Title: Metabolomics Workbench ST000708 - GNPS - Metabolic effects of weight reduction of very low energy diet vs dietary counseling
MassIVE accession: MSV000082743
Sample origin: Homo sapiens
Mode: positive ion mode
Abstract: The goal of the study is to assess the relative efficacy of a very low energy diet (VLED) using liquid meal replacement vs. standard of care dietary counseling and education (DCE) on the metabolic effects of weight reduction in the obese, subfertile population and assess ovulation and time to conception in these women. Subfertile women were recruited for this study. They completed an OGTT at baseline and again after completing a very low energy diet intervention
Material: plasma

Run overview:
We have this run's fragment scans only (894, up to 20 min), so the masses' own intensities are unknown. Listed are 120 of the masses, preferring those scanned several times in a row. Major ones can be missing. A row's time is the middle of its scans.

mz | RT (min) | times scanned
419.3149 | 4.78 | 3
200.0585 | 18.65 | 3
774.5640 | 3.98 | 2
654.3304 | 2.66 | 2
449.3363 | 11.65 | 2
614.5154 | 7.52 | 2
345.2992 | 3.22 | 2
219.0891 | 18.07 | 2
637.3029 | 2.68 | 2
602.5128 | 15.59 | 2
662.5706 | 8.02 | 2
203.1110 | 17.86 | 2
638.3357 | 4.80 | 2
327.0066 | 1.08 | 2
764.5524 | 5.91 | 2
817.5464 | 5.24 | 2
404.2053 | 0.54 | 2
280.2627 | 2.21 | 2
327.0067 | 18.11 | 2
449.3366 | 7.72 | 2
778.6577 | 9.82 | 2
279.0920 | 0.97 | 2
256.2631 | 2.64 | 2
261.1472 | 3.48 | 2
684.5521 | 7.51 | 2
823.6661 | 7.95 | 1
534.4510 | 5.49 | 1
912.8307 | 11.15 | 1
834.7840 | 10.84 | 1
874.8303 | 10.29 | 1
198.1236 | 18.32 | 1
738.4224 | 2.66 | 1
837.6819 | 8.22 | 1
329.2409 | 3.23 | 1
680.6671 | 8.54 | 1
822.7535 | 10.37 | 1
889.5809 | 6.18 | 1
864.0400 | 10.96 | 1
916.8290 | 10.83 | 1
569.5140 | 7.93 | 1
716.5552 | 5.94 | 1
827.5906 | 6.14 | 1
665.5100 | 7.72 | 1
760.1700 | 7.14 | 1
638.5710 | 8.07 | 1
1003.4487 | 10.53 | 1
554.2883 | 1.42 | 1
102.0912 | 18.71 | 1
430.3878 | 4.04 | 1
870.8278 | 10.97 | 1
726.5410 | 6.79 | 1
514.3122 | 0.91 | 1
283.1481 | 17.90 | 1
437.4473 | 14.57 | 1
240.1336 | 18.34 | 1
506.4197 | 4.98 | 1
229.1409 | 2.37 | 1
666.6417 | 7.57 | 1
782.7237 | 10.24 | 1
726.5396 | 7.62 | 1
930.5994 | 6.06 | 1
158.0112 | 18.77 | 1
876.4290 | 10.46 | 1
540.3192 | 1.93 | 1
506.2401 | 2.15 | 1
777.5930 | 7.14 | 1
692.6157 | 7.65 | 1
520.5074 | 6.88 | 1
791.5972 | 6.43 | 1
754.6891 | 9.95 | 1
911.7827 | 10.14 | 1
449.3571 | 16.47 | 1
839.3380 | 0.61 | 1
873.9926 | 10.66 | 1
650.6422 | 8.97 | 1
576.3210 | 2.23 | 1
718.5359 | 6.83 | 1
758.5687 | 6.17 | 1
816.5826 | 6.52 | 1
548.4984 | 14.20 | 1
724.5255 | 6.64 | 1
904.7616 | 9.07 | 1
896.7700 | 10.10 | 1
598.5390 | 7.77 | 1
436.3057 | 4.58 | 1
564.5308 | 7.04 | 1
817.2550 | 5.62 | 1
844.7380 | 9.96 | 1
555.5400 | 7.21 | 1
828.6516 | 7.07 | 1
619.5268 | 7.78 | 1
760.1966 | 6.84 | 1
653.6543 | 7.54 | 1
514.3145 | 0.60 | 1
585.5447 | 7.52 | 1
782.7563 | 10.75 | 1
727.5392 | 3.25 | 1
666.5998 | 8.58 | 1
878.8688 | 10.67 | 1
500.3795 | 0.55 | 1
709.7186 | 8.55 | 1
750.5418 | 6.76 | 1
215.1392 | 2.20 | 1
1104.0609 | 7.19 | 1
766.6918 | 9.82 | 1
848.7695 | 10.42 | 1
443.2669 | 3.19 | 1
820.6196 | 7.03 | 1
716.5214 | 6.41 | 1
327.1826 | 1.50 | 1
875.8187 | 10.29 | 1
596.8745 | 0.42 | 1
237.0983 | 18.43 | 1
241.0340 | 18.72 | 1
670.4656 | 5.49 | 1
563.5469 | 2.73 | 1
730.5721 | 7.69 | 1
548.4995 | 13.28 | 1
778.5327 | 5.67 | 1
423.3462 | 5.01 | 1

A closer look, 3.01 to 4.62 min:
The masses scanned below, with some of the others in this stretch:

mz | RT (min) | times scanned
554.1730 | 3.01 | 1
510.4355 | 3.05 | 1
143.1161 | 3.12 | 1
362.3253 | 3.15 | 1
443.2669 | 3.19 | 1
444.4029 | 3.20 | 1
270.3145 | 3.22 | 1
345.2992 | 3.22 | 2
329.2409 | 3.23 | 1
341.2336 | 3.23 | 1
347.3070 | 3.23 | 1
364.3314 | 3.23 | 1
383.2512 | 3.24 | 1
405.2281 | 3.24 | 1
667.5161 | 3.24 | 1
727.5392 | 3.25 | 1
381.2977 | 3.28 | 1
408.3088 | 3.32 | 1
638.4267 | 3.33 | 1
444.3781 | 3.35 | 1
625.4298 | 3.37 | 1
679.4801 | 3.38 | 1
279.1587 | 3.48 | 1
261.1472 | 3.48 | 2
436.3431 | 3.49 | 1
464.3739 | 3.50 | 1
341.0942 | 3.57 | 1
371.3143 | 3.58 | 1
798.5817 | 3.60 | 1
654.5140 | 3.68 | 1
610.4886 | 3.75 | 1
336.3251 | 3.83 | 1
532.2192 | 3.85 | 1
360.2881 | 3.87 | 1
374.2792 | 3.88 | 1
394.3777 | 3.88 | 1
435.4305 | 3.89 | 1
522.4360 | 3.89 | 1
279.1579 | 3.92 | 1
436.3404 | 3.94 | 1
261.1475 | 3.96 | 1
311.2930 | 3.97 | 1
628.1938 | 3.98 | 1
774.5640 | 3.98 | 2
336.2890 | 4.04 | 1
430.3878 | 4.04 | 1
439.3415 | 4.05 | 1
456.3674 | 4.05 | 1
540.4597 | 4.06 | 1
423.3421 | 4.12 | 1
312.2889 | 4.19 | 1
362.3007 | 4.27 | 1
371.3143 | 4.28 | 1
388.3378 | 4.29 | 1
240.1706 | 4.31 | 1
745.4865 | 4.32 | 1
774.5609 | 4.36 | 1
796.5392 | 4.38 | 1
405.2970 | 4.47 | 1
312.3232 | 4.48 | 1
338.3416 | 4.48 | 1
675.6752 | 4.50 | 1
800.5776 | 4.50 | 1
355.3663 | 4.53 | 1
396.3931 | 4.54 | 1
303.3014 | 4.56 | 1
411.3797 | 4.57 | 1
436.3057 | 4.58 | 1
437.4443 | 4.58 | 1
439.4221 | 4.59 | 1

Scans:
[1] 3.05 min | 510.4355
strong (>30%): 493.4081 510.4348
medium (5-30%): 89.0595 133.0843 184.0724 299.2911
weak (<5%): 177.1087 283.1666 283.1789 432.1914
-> Neutral losses: NH3 to 493.4081. Small ions: 89.0595 C4H9O2+. No confident formula. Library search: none.

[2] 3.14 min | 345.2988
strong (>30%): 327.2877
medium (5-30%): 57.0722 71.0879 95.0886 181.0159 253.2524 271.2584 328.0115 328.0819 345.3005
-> Tentatively the lipid MG 17:0 (C20H40O4, [M+H]+). A better scan would help confirm this.
Fragment ions: 253.2524: C17H33O+ (loss of C3H8O3) | 327.2877: C20H39O3+ (loss of H2O) | 345.3005: C20H41O4+ (precursor)

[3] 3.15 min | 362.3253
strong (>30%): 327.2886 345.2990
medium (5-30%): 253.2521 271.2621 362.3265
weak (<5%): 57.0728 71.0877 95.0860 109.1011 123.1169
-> Comes out with scan 2, and the two masses fit one molecule, C20H40O4, as [M+H]+ there and [M+NH4]+ here. Likely the lipid MG 17:0 (C20H40O4, [M+NH4]+).
Fragment ions: 253.2521: C17H33O+ | 271.2621: C17H35O2+ (loss of C3H9NO2) | 327.2886: C20H39O3+ (loss of H2O + NH3) | 345.2990: C20H41O4+ (loss of NH3) | 362.3265: C20H44NO4+ (precursor)

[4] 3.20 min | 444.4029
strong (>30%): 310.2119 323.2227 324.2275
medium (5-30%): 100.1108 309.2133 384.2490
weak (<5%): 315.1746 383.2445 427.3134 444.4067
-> Tentative composition C26H54NO4+. This spectrum alone may not be enough to confirm it. Much of the strong signal is not assigned to this ion.

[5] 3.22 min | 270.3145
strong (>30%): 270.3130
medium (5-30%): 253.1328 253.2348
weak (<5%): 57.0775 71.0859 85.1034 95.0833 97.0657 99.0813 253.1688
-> Tentative composition C18H40N+.

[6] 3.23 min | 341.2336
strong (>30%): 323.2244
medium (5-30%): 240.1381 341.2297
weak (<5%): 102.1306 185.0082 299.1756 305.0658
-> Neutral losses: H2O to 323.2244. Ranked ion formulas (unconfirmed): C20H29N4O+, score 0.87. If right, neutral C20H28N4O, [M+H]+. Under C20H29N4O+: fragments: 323.2244 C20H27N4+, 240.1381 C16H18NO+. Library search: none.

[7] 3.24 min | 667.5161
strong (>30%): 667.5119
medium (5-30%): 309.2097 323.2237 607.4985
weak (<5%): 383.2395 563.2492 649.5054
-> Ranked ion formulas (unconfirmed): C36H73N2NaO5P+, score 0.09. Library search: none.

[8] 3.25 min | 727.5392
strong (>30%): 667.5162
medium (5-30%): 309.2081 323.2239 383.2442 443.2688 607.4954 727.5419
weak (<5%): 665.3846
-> Neutral losses: C2H4O2 to 667.5162. Ranked ion formulas (unconfirmed): C40H76N2O7P+, score 0.09. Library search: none.

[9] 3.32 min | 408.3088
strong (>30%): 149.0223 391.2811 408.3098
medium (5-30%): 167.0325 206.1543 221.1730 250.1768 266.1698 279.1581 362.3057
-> Likely formula C24H38O4 ([M+NH4]+, ion C24H42NO4+).
Fragment ions: 149.0223: C8H5O3+ | 167.0325: C8H7O4+ | 206.1543: C13H20NO+ | 221.1730: C11H25O4+ (loss of C13H17N) | 279.1581: C16H23O4+ (loss of C8H19N) | 362.3057: C23H40NO2+ (loss of CH2O2) | 391.2811: C24H39O4+ (loss of NH3) | 408.3098: C24H42NO4+ (precursor)

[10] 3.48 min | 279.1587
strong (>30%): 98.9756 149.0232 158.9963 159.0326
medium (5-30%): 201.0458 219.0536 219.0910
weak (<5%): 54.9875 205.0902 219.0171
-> Likely calcium adduct ion: CaC10H27N2O4+.

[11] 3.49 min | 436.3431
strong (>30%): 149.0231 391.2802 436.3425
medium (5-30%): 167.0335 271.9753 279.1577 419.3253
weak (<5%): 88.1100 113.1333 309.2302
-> Tentative composition C26H46NO4+. A better scan would help confirm this.
Chance of each structure for C26H42O4 [M+NH4]+: 0.11 2-octadecoxycarbonylbenzoic acid, CCCCCCCCCCCCCCCCCCOC(=O)c1ccccc1C(=O)O | 0.10 Dinonyl phthalate, CCCCCCCCCOC(=O)c1ccccc1C(=O)OCCCCCCCCC | 0.05 Octyl decyl phthalate, CCCCCCCCCCOC(=O)c1ccccc1C(=O)OCCCCCCCC | 0.03 1-O-heptyl 2-O-undecyl benzene-1,2-dicarboxylate, CCCCCCCCCCCOC(=O)c1ccccc1C(=O)OCCCCCCC | 0.71 other
Fragment ions: 149.0231: C8H5O3+ | 167.0335: C8H7O4+ | 279.1577: C16H23O4+ (loss of C10H23N) | 436.3425: C26H46NO4+ (precursor)

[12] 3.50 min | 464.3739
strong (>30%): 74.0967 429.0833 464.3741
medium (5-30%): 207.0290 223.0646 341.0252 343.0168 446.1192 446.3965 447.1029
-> Tentative composition C28H50NO4+. A better scan would help confirm this.

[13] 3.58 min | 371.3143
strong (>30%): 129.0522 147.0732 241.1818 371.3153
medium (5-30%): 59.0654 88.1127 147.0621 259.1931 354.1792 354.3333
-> Composition C22H43O4+; not identified further. A better scan would help confirm this. Much of the strong signal is not assigned to this ion.

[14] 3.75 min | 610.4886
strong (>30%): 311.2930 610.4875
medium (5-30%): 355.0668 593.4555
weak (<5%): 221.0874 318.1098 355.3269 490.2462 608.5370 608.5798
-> [M+NH4]+ of C32H64O9; a weak lead is CCCCCCCCCCCCCCCCCC(=O)OCCOCCOCCOCCOCCOCCOCCO or something close to it. A better scan would help confirm this.
Fragment ions: 311.2930: C20H39O2+ | 610.4875: C32H68NO9+ (precursor)

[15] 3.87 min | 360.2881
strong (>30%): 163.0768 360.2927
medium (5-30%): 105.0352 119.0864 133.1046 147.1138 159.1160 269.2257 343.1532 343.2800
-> Neutral losses: C3H9NO2 to 269.2257. Small ions: 159.1160 C12H15+. No confident formula. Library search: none.

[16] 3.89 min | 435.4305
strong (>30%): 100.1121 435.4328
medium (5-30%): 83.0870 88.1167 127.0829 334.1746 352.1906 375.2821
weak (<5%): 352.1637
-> Tentative composition C28H55N2O+. A better scan would help confirm this.
Fragment ions: 100.1121: C6H14N+ | 435.4328: C28H55N2O+ (precursor)

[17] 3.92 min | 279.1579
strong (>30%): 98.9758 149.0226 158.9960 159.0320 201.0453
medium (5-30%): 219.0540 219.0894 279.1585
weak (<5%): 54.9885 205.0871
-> Likely calcium adduct ion: CaC10H27N2O4+.

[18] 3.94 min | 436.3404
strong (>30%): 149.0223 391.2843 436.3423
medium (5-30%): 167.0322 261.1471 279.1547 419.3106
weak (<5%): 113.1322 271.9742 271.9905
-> Neutral losses: C2H7N to 391.2843. Small ions: 113.1322 C8H17+. No confident formula. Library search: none.

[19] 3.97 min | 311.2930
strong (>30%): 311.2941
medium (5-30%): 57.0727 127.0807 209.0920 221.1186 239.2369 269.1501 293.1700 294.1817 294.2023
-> Tentative composition C20H39O2+.

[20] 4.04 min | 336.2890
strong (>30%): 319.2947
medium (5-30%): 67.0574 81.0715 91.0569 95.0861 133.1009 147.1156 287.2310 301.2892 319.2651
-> Tentative composition C21H38NO2+. This spectrum alone may not be enough to confirm it.

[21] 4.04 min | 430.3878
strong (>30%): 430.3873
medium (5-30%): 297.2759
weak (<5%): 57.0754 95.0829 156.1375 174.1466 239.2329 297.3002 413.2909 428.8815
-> Composition C25H52NO4+; not identified further. Likely class: Fatty Acyls. A better scan would help confirm this.
Fragment ions: 156.1375: C9H18NO+ | 297.2759: C19H37O2+ (loss of C6H15NO2) | 430.3873: C25H52NO4+ (precursor)

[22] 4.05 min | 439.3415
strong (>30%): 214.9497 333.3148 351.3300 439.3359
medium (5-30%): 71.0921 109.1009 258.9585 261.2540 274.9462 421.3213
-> Small ions: 109.1009 C8H13+. No confident formula. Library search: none.

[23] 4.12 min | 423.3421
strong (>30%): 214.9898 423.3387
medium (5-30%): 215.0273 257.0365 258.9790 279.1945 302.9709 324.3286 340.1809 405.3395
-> No confident formula. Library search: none.

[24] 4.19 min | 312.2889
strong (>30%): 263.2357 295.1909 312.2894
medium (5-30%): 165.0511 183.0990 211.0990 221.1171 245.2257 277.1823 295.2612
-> Composition C19H38NO2+; not identified further.

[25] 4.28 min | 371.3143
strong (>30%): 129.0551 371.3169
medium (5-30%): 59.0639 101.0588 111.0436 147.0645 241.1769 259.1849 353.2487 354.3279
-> Likely Di(2-ethylhexyl) adipate, CCCCC(CC)COC(=O)CCCCC(=O)OCC(CC)CCCC (C22H42O4, [M+H]+). A better scan would help confirm this.
Chance of each structure for C22H42O4 [M+H]+: 0.83 Di(2-ethylhexyl) adipate, CCCCC(CC)COC(=O)CCCCC(=O)OCC(CC)CCCC | 0.17 other
Fragment ions: 101.0588: C5H9O2+ | 111.0436: C6H7O2+ | 129.0551: C6H9O3+ | 147.0645: C6H11O4+ | 371.3169: C22H43O4+ (precursor)

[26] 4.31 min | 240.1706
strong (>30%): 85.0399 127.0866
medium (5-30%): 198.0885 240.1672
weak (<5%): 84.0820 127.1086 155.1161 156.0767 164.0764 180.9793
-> Small ions: 85.0399 C3H5N2O+. Ranked ion formulas (unconfirmed): C12H22N3O2+, score 0.13. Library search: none.

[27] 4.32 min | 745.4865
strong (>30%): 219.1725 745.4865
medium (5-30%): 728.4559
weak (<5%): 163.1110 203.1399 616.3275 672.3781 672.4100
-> [M+NH4]+ of C44H61N3O6; best candidate, uncertain: CC(C)(C)c1cc(Cn2c(=O)n(Cc3cc(C(C)(C)C)c(O)c(C(C)(C)C)c3)c(=O)n(Cc3cc(C(C)(C)C)c(O)c(C(C)(C)C)c3)c2=O)ccc1O.
Chance of each structure for C44H61N3O6 [M+NH4]+: 0.67 CC(C)(C)c1cc(Cn2c(=O)n(Cc3cc(C(C)(C)C)c(O)c(C(C)(C)C)c3)c(=O)n(Cc3cc(C(C)(C)C)c(O)c(C(C)(C)C)c3)c2=O)ccc1O | 0.33 other
Fragment ions: 163.1110: C11H15O+ | 728.4559: C44H62N3O6+ (loss of NH3) | 745.4865: C44H65N4O6+ (precursor)

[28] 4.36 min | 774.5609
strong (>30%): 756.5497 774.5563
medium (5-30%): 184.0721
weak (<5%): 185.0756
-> Tentatively the lipid PC 34:2;O (C42H80NO9P, [M+H]+).
Fragment ions: 184.0721: C5H15NO4P+ | 756.5497: C42H79NO8P+ (loss of H2O) | 774.5563: C42H81NO9P+ (precursor)

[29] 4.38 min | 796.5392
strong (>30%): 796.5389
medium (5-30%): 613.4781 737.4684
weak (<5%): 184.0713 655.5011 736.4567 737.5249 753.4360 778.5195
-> Appears at about the same time as scan 28, and the two masses fit one molecule, C42H80NO9P, as [M+H]+ there and [M+Na]+ here. Lipid PC 34:2;O (C42H80NO9P, [M+Na]+); chains and positions are not fixed.
Fragment ions: 737.4684: C39H71NaO9P+ (loss of C3H9N) | 796.5389: C42H80NNaO9P+ (precursor)

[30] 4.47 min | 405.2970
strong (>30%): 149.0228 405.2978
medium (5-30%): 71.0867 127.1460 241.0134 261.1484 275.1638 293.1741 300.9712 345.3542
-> Likely formula C25H40O4 ([M+H]+, ion C25H41O4+).
Chance of each structure for C25H40O4 [M+H]+: 0.05 CC(C)CCCCCCOC(=O)c1ccccc1C(=O)OCCCCCC(C)C | 0.04 1-O-decyl 2-O-heptan-3-yl benzene-1,2-dicarboxylate, CCCCCCCCCCOC(=O)c1ccccc1C(=O)OC(CC)CCCC | 0.04 2-(15-methylhexadecoxycarbonyl)benzoic acid, CC(C)CCCCCCCCCCCCCCOC(=O)c1ccccc1C(=O)O | 0.03 1-O-decyl 2-O-heptan-4-yl benzene-1,2-dicarboxylate, CCCCCCCCCCOC(=O)c1ccccc1C(=O)OC(CCC)CCC | 0.03 CCCCCCCCCOC(=O)c1ccccc1C(=O)OC(CC)C(C)CCC | 0.81 other
Fragment ions: 149.0228: C8H5O3+ | 261.1484: C16H21O3+ (loss of C9H20O) | 275.1638: C17H23O3+ (loss of C8H18O) | 293.1741: C17H25O4+ (loss of C8H16) | 405.2978: C25H41O4+ (precursor)

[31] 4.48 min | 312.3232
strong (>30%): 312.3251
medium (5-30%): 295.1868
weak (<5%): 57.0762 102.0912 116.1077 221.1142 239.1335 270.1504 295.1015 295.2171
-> Tentative composition C20H42NO+. This spectrum alone may not be enough to confirm it.

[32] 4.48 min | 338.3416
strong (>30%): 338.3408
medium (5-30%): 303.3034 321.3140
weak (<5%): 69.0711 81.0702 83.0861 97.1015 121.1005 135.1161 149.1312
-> Lipid FA 22:1 amide (C22H43NO, [M+H]+), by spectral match.
Fragment ions: 81.0702: C6H9+ | 83.0861: C6H11+ | 97.1015: C7H13+ | 121.1005: C9H13+ | 135.1161: C10H15+ | 149.1312: C11H17+ | 303.3034: C22H39+ (loss of H2O + NH3) | 321.3140: C22H41O+ (loss of NH3) | 338.3408: C22H44NO+ (precursor)

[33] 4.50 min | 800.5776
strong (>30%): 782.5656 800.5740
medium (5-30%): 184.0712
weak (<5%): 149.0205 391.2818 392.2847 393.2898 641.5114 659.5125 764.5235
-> Tentatively the lipid PC 36:3;O (C44H82NO9P, [M+H]+).
Fragment ions: 782.5656: C44H81NO8P+ (loss of H2O) | 800.5740: C44H83NO9P+ (precursor)

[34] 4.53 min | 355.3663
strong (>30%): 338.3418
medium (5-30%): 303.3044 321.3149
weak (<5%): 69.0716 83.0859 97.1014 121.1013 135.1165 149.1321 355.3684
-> Elutes with scan 32, and together they fit one molecule, C22H43NO, as [M+H]+ there and [M+NH4]+ here. The ion is then C22H47N2O+.
Fragment ions: 338.3418: C22H44NO+ (loss of NH3) | 355.3684: C22H47N2O+ (precursor)

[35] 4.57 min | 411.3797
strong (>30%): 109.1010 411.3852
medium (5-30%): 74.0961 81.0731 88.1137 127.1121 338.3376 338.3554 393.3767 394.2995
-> Small ions: 127.1121 C8H15O+, 109.1010 C8H13+, 74.0961 C4H12N+. No confident formula. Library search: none.

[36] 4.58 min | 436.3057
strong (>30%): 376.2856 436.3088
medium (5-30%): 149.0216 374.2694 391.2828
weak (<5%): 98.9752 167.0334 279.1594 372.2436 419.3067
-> Neutral losses: CH3NO to 391.2828, C2H4O2 to 376.2856. No confident formula. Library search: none.

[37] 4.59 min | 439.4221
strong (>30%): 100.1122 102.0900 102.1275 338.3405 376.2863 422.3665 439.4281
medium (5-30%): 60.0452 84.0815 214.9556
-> Small ions: 102.1275 C6H16N+, 100.1122 C6H14N+, 84.0815 C5H10N+, 60.0452 C2H6NO+. No confident formula. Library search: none.

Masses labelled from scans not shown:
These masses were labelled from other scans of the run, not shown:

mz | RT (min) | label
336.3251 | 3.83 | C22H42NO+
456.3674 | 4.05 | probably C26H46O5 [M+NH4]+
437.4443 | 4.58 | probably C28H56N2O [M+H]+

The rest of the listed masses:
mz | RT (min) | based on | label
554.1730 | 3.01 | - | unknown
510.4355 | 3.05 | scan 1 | unknown
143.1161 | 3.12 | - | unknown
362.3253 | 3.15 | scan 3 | likely MG 17:0, C20H40O4 [M+NH4]+
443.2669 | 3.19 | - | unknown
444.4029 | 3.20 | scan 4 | tentatively C26H54NO4+ (the spectrum may be mixed)
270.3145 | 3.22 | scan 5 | tentatively C18H40N+
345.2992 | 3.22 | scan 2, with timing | probably [M+H]+ of the molecule that gives 362.3253 (likely MG 17:0)
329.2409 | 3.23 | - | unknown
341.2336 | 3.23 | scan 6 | unknown
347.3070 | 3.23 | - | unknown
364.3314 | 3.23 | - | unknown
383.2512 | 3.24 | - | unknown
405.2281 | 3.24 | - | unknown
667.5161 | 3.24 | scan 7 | unknown
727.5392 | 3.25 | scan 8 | unknown
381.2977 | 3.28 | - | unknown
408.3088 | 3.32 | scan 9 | probably C24H38O4 [M+NH4]+
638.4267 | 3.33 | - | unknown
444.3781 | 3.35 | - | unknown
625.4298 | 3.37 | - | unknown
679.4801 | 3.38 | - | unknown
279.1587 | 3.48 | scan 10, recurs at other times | probably a calcium adduct ion (perhaps background, or a peak's tail)
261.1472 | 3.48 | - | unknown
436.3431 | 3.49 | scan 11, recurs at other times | tentatively C26H46NO4+ (perhaps background, or a peak's tail)
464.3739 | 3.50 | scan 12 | tentatively C28H50NO4+
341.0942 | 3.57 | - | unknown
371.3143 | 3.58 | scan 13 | probably C22H43O4+ (the spectrum may be mixed)
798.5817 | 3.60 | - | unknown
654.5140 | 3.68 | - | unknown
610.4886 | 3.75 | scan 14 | tentatively CCCCCCCCCCCCCCCCCC(=O)OCCOCCOCCOCCOCCOCCOCCO or an isomer, C32H64O9 [M+NH4]+, usually a lab contaminant
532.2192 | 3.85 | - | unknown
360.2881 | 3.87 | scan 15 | unknown
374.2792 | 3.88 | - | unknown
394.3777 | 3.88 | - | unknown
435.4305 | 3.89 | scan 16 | tentatively C28H55N2O+
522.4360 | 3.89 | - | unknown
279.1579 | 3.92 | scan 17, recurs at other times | probably a calcium adduct ion (perhaps background, or a peak's tail)
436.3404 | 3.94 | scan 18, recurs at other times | unknown (perhaps background, or a peak's tail)
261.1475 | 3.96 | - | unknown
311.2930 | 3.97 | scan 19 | tentatively C20H39O2+
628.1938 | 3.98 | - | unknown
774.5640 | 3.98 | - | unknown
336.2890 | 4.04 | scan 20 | tentatively C21H38NO2+
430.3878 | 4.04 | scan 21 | probably C25H52NO4+
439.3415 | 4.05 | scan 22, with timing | probably [M+H]+ of the molecule that gives 456.3674 (C26H46O5)
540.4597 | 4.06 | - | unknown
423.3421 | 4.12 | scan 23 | unknown
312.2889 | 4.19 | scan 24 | probably C19H38NO2+
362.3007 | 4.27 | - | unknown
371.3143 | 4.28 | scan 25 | likely Di(2-ethylhexyl) adipate, C22H42O4 [M+H]+, usually a lab contaminant
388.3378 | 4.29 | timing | probably [M+NH4]+ of the molecule that gives 371.3143 (likely Di(2-ethylhexyl) adipate), usually a lab contaminant
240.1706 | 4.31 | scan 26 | unknown
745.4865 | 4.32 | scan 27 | tentatively CC(C)(C)c1cc(Cn2c(=O)n(Cc3cc(C(C)(C)C)c(O)c(C(C)(C)C)c3)c(=O)n(Cc3cc(C(C)(C)C)c(O)c(C(C)(C)C)c3)c2=O)ccc1O, C44H61N3O6 [M+NH4]+, usually a lab contaminant
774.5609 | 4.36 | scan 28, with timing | probably [M+H]+ of the molecule that gives 796.5392 (PC 34:2;O)
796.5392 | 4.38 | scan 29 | PC 34:2;O, C42H80NO9P [M+Na]+
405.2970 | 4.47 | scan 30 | probably C25H40O4 [M+H]+
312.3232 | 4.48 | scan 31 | tentatively C20H42NO+
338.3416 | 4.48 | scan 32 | putatively FA 22:1 amide, C22H43NO [M+H]+, usually a lab contaminant
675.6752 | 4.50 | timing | probably [2M+H]+ of the molecule that gives 338.3416 (putatively FA 22:1 amide), usually a lab contaminant
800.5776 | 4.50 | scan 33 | tentatively PC 36:3;O, C44H82NO9P [M+H]+
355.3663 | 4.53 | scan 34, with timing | probably [M+NH4]+ of the molecule that gives 338.3416 (putatively FA 22:1 amide), usually a lab contaminant
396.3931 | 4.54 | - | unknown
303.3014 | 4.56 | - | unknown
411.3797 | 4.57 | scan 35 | unknown
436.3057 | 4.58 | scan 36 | unknown
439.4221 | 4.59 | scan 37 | unknown

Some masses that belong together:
- At 3.15 min, 2 masses probably come from one molecule, likely MG 17:0 (C20H40O4): 362.3253 [M+NH4]+ and 345.2992 [M+H]+.
- At 4.05 min, 2 masses probably come from one molecule, C26H46O5: 456.3674 [M+NH4]+ and 439.3415 [M+H]+.
- At 4.28 min, 2 masses probably come from one molecule, likely Di(2-ethylhexyl) adipate (C22H42O4), usually a lab contaminant: 371.3143 [M+H]+ and 388.3378 [M+NH4]+.
- At 4.38 min, 2 masses probably come from one molecule, PC 34:2;O (C42H80NO9P): 796.5392 [M+Na]+ and 774.5609 [M+H]+.
- At 4.48 min, 3 masses probably come from one molecule, putatively FA 22:1 amide (C22H43NO), usually a lab contaminant: 338.3416 [M+H]+, 355.3663 [M+NH4]+ and 675.6752 [2M+H]+.